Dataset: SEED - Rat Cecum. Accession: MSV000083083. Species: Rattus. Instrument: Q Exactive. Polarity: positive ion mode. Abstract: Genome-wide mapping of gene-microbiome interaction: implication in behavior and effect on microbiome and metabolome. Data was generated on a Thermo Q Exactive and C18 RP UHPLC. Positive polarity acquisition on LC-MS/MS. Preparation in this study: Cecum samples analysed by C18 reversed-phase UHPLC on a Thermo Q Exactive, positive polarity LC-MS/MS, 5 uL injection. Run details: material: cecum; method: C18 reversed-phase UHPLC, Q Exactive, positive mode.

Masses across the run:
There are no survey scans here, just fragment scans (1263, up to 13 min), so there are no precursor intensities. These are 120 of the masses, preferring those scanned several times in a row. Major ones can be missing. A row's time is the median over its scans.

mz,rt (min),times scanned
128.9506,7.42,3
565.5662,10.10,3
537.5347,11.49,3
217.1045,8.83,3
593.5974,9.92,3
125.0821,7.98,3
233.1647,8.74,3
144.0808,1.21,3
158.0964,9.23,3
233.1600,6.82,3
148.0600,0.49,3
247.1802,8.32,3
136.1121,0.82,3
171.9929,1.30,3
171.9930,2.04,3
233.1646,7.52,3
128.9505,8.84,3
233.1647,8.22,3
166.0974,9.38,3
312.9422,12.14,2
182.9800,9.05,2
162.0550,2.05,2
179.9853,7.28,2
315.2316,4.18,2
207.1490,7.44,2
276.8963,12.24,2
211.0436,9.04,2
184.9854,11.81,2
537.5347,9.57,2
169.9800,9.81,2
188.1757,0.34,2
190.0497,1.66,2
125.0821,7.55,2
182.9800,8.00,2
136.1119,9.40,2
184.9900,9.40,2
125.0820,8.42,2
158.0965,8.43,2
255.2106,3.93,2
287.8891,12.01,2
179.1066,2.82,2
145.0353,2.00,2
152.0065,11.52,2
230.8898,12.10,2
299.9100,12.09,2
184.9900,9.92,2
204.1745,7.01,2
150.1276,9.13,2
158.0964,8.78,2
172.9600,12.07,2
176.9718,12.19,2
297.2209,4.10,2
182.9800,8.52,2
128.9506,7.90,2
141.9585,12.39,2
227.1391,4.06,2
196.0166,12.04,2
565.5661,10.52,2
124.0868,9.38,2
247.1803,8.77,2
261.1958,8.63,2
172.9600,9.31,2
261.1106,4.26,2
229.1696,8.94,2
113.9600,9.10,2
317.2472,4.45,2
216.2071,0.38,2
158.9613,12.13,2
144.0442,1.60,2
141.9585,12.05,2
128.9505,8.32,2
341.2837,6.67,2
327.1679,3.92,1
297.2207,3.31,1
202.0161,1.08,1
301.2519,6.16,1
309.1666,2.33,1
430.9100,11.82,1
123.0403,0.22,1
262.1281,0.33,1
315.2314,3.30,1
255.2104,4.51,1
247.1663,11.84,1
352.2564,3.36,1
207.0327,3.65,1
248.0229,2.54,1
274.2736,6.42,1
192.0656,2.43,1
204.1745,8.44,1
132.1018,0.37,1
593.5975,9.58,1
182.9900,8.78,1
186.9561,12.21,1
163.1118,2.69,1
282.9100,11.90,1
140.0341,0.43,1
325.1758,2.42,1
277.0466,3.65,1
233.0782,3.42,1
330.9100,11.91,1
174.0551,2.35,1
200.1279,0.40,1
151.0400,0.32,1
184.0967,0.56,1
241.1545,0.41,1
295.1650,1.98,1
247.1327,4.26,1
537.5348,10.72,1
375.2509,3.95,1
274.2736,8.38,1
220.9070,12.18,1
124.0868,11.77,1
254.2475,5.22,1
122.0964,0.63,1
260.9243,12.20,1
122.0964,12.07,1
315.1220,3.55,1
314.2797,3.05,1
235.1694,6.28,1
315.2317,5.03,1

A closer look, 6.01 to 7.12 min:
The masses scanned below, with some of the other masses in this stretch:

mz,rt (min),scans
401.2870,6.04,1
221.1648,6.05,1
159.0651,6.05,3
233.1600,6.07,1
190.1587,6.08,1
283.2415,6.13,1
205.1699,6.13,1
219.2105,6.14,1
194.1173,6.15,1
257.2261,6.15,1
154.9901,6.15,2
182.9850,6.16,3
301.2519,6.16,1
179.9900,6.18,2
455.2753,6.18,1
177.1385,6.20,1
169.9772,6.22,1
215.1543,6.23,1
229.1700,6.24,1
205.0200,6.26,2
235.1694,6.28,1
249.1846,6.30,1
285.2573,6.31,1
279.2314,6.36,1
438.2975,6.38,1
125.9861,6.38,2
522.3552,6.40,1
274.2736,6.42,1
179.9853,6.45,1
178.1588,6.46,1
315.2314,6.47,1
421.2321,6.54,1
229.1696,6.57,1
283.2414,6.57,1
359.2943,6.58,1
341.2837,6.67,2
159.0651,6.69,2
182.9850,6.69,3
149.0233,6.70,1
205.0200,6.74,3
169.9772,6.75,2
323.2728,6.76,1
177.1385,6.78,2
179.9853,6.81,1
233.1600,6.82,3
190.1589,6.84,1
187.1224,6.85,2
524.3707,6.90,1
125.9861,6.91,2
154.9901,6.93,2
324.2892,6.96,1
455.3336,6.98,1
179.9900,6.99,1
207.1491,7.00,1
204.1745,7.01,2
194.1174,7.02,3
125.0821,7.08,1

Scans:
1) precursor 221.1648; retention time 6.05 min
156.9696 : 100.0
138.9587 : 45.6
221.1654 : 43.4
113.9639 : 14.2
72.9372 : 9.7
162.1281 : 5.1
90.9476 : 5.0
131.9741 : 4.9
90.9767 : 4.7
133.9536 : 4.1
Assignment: Reads as inorganic or metal-containing ion.

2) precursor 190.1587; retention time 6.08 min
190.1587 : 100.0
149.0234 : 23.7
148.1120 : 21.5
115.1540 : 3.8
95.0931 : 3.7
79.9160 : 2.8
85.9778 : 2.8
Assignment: The ion is C13H20N+. A better scan would help confirm this.

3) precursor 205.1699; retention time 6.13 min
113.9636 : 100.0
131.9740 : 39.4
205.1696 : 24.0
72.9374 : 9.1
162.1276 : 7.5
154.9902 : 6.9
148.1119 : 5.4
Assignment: Ion formula probably C13H21N2+. This spectrum alone may not be enough to confirm it. Some main peaks are unassigned, so the spectrum may be mixed.

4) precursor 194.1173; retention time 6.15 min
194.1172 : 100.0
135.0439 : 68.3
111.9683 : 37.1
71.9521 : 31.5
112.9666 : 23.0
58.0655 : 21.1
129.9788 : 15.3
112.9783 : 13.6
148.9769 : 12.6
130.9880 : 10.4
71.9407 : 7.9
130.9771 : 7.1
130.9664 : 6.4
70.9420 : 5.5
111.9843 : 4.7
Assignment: Likely formula C11H16NO2 ([M]+, ion C11H16NO2+).

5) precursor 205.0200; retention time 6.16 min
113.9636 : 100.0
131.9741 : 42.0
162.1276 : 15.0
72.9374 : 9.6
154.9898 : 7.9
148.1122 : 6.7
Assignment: Reads as inorganic or metal-containing ion.

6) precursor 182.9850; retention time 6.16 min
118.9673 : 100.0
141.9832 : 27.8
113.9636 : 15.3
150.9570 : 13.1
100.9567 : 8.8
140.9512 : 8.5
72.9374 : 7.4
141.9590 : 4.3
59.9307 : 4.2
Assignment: Reads as inorganic or metal-containing ion.

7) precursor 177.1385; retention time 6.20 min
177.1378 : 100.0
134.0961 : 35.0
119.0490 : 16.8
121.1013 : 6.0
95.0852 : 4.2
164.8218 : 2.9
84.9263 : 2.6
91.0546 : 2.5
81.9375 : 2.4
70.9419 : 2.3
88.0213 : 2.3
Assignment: Likely formula C11H16N2 ([M+H]+, ion C11H17N2+).
Annotated peaks:
- m/z 91.0546 C7H7+ (loss of C4H10N2)
- m/z 95.0852 C7H11+ (loss of C4H6N2)
- m/z 121.1013 C9H13+ (loss of C2H4N2)
- m/z 134.0961 C9H12N+ (loss of C2H5N)
- m/z 177.1378 precursor
Candidates for C11H16N2 [M+H]+, with the chance of each:
- 1-(3-Methylphenyl)piperazine, Cc1cccc(N2CCNCC2)c1 19%
- 1-(4-methylphenyl)piperazine, Cc1ccc(N2CCNCC2)cc1 5%
- Ortho-Methylphenylpiperazine, Cc1ccccc1N1CCNCC1 3%
- 1-methyl-3-phenylpiperazine, CN1CCNC(c2ccccc2)C1 3%
- none of these 70%

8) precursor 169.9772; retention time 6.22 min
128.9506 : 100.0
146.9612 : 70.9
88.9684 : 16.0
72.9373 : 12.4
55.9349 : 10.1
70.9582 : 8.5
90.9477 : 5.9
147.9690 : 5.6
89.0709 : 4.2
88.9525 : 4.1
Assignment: Reads as inorganic or metal-containing ion.

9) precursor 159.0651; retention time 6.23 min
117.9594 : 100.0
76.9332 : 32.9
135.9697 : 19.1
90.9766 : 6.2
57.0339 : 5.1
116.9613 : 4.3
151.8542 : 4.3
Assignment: Reads as inorganic or metal-containing ion.

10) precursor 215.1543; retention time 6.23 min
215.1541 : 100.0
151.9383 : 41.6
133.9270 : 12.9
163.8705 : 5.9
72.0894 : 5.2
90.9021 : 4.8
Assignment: Reads as inorganic or metal-containing ion. A better scan would help confirm this.

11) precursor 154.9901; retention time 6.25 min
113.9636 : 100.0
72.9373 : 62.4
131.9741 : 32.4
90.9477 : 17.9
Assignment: Reads as inorganic or metal-containing ion.

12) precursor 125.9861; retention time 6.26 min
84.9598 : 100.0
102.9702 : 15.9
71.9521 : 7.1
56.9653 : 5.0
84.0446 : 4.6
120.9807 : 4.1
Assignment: Reads as calcium adduct ion (CaC3H4NO2+).

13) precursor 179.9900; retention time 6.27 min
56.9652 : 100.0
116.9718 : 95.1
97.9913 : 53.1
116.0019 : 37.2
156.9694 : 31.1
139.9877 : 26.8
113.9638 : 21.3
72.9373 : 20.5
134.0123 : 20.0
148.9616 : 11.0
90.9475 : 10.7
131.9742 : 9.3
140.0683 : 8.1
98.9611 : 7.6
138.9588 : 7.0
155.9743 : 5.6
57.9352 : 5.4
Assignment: Reads as inorganic or metal-containing ion.

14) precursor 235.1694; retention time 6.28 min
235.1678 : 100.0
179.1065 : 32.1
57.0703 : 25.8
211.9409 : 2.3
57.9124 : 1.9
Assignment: Tentatively 3,5-Ditert-butyl-4-hydroxybenzaldehyde, CC(C)(C)c1cc(C=O)cc(C(C)(C)C)c1O or a related isomer (C15H22O2, [M+H]+).
Annotated peaks:
- m/z 57.0703 C4H9+ (loss of C11H14O2)
- m/z 179.1065 C11H15O2+ (loss of C4H8)
- m/z 235.1678 precursor
Candidates for C15H22O2 [M+H]+, with the chance of each:
- 3,5-Ditert-butyl-4-hydroxybenzaldehyde, CC(C)(C)c1cc(C=O)cc(C(C)(C)C)c1O 41%
- 3,5-Di-tert-butylsalicylaldehyde, CC(C)(C)c1cc(C=O)c(O)c(C(C)(C)C)c1 8%
- 1-(4-butoxyphenyl)pentan-1-one, CCCCOc1ccc(C(=O)CCCC)cc1 7%
- none of these 44%

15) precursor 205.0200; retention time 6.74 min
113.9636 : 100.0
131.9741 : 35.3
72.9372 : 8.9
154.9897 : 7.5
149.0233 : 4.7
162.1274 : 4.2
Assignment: Reads as inorganic or metal-containing ion.

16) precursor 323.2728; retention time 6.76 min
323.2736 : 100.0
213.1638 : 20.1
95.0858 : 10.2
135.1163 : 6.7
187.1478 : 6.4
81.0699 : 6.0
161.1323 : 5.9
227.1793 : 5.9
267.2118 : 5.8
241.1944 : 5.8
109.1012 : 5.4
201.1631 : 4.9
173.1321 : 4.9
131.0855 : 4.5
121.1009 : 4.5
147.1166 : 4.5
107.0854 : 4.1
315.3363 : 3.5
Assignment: Ion formula probably C24H35+.
Annotated peaks:
- m/z 81.0699 C6H9+
- m/z 95.0858 C7H11+
- m/z 107.0854 C8H11+
- m/z 109.1012 C8H13+
- m/z 121.1009 C9H13+
- m/z 131.0855 C10H11+ (loss of C14H24)
- m/z 135.1163 C10H15+ (loss of C14H20)
- m/z 147.1166 C11H15+ (loss of C13H20)
- m/z 161.1323 C12H17+ (loss of C12H18)
- m/z 173.1321 C13H17+ (loss of C11H18)
- m/z 187.1478 C14H19+ (loss of C10H16)
- m/z 201.1631 C15H21+ (loss of C9H14)
- m/z 213.1638 C16H21+ (loss of C8H14)
- m/z 227.1793 C17H23+ (loss of C7H12)
- m/z 241.1944 C18H25+ (loss of C6H10)
- m/z 323.2736 precursor

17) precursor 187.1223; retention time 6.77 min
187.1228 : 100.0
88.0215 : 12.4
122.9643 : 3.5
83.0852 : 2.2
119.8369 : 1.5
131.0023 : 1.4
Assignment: Ion formula probably C12H15N2+. A better scan would help confirm this.

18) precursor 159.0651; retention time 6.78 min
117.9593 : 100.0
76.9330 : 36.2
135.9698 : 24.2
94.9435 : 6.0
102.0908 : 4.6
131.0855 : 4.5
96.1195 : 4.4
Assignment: Reads as inorganic or metal-containing ion.

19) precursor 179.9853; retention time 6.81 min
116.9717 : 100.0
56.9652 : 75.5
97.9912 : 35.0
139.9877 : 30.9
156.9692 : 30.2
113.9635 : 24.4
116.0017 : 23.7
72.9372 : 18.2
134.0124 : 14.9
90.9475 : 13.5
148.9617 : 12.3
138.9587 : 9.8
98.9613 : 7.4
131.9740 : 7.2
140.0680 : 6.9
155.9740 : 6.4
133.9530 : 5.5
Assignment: Reads as inorganic or metal-containing ion.

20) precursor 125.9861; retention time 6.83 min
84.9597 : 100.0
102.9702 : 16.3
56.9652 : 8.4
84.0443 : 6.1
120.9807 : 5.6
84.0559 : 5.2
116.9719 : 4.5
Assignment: Reads as calcium adduct ion (CaC3H4NO2+).

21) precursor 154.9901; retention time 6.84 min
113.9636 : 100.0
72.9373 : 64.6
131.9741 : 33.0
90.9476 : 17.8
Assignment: Reads as inorganic or metal-containing ion.

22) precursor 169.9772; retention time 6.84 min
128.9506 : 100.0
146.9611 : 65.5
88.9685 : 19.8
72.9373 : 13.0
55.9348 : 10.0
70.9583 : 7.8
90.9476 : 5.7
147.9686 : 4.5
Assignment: Reads as inorganic or metal-containing ion.

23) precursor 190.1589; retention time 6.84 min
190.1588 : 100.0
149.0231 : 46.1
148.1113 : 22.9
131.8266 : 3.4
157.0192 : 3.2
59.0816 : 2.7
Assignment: Ion formula probably C13H20N+.

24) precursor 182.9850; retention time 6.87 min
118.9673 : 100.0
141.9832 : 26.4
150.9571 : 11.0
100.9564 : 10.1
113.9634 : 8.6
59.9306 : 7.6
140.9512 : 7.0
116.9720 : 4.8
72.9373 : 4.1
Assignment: Reads as inorganic or metal-containing ion.

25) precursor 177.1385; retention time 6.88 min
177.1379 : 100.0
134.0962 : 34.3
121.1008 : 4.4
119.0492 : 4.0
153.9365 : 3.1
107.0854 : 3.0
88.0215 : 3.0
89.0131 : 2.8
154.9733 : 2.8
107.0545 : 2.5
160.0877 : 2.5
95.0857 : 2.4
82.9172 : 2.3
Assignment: Likely formula C11H16N2 ([M+H]+, ion C11H17N2+).
Annotated peaks:
- m/z 95.0857 C7H11+ (loss of C4H6N2)
- m/z 107.0854 C8H11+ (loss of C3H6N2)
- m/z 121.1008 C9H13+ (loss of C2H4N2)
- m/z 134.0962 C9H12N+ (loss of C2H5N)
- m/z 177.1379 precursor
Candidates for C11H16N2 [M+H]+, with the chance of each:
- 1-(3-Methylphenyl)piperazine, Cc1cccc(N2CCNCC2)c1 20%
- 1-(4-methylphenyl)piperazine, Cc1ccc(N2CCNCC2)cc1 5%
- Ortho-Methylphenylpiperazine, Cc1ccccc1N1CCNCC1 3%
- 1-methyl-3-phenylpiperazine, CN1CCNC(c2ccccc2)C1 3%
- none of these 69%

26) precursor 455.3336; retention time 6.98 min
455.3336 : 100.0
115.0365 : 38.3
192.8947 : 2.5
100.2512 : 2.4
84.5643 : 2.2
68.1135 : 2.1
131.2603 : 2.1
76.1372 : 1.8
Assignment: The ion is C24H48NaO6+. Class: Fatty Acyls. A better scan would help confirm this.
Annotated peaks:
- m/z 115.0365 C3H8NaO3+
- m/z 455.3336 precursor

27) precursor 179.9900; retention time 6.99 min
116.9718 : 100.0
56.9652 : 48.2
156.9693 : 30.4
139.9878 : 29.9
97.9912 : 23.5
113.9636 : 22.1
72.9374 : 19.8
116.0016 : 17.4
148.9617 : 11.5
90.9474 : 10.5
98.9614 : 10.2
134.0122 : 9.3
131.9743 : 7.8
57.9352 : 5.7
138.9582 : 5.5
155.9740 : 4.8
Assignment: Reads as inorganic or metal-containing ion.

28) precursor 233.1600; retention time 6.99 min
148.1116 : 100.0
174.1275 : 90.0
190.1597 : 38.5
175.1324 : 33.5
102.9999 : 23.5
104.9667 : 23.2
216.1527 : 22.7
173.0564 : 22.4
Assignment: No confident match or formula.

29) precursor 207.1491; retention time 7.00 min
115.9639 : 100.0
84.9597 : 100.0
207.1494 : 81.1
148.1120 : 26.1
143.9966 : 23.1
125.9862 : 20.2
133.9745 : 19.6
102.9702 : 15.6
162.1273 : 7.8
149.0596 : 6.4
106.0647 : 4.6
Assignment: Fragments with one fitting formula: 162.1273 C11H16N+, 148.1120 C10H14N+.

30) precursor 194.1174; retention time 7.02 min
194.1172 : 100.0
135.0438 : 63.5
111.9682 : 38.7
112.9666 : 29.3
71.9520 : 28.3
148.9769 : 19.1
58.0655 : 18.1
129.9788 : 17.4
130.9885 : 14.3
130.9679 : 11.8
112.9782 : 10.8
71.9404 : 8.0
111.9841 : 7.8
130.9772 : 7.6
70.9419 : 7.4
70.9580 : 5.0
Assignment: Likely formula C11H16NO2 ([M]+, ion C11H16NO2+).

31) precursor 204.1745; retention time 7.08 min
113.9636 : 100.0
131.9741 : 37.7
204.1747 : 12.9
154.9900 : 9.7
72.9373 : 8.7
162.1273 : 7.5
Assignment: The ion is C14H22N+. Another ion of the same compound would help confirm this. Some main peaks are unassigned, so the spectrum may be mixed.

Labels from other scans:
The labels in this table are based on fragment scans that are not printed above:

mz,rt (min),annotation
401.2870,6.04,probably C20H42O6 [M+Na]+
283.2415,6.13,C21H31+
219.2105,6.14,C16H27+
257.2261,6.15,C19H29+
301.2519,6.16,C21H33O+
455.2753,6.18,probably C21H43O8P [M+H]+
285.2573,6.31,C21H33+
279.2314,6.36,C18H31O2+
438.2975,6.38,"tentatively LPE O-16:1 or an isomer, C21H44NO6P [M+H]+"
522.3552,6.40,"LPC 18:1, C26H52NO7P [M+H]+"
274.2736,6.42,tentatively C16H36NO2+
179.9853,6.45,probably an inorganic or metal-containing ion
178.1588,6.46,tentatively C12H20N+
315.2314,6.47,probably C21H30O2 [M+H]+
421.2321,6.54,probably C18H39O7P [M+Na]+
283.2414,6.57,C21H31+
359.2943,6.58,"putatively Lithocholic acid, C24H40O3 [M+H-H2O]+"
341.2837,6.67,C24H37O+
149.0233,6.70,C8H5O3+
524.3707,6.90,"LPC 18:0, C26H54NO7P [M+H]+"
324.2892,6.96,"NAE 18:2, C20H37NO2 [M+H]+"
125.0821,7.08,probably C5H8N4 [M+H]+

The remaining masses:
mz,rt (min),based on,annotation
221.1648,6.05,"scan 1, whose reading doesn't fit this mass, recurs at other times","no label (perhaps background, or a peak's tail)"
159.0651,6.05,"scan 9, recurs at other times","probably an inorganic or metal-containing ion (perhaps background, or a peak's tail)"
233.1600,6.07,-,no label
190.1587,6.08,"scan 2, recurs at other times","probably C13H20N+ (perhaps background, or a peak's tail)"
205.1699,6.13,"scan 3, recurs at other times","tentatively C13H21N2+ (the spectrum may be mixed) (perhaps background, or a peak's tail)"
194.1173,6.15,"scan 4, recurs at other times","probably C11H16NO2 [M]+ (perhaps background, or a peak's tail)"
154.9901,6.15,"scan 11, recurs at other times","probably an inorganic or metal-containing ion (perhaps background, or a peak's tail)"
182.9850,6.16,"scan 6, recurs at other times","probably an inorganic or metal-containing ion (perhaps background, or a peak's tail)"
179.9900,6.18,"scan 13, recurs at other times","probably an inorganic or metal-containing ion (perhaps background, or a peak's tail)"
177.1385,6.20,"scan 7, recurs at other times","probably C11H16N2 [M+H]+ (perhaps background, or a peak's tail)"
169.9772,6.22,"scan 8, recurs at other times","probably an inorganic or metal-containing ion (perhaps background, or a peak's tail)"
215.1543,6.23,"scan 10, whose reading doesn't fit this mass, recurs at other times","no label (perhaps background, or a peak's tail)"
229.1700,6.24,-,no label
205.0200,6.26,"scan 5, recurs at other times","probably an inorganic or metal-containing ion (perhaps background, or a peak's tail)"
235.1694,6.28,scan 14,"tentatively 3,5-Ditert-butyl-4-hydroxybenzaldehyde or an isomer, C15H22O2 [M+H]+, usually a lab contaminant"
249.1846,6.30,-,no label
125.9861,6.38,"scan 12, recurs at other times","probably a calcium adduct ion (perhaps background, or a peak's tail)"
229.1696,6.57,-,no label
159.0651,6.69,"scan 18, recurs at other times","probably an inorganic or metal-containing ion (perhaps background, or a peak's tail)"
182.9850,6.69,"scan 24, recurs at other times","probably an inorganic or metal-containing ion (perhaps background, or a peak's tail)"
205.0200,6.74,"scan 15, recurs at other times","probably an inorganic or metal-containing ion (perhaps background, or a peak's tail)"
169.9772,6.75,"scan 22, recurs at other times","probably an inorganic or metal-containing ion (perhaps background, or a peak's tail)"
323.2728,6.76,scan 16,tentatively C24H35+
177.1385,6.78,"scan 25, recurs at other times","probably C11H16N2 [M+H]+ (perhaps background, or a peak's tail)"
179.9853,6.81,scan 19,probably an inorganic or metal-containing ion
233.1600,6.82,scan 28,no label
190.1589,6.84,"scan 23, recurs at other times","tentatively C13H20N+ (perhaps background, or a peak's tail)"
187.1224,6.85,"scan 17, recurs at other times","tentatively C12H15N2+ (perhaps background, or a peak's tail)"
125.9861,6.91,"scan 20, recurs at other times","probably a calcium adduct ion (perhaps background, or a peak's tail)"
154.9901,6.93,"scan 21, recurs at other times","probably an inorganic or metal-containing ion (perhaps background, or a peak's tail)"
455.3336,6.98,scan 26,probably C24H48NaO6+
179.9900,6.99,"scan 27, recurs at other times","probably an inorganic or metal-containing ion (perhaps background, or a peak's tail)"
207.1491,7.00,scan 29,no label
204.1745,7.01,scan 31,probably C14H22N+ (the spectrum may be mixed)
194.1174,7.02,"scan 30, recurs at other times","probably C11H16NO2 [M]+ (perhaps background, or a peak's tail)"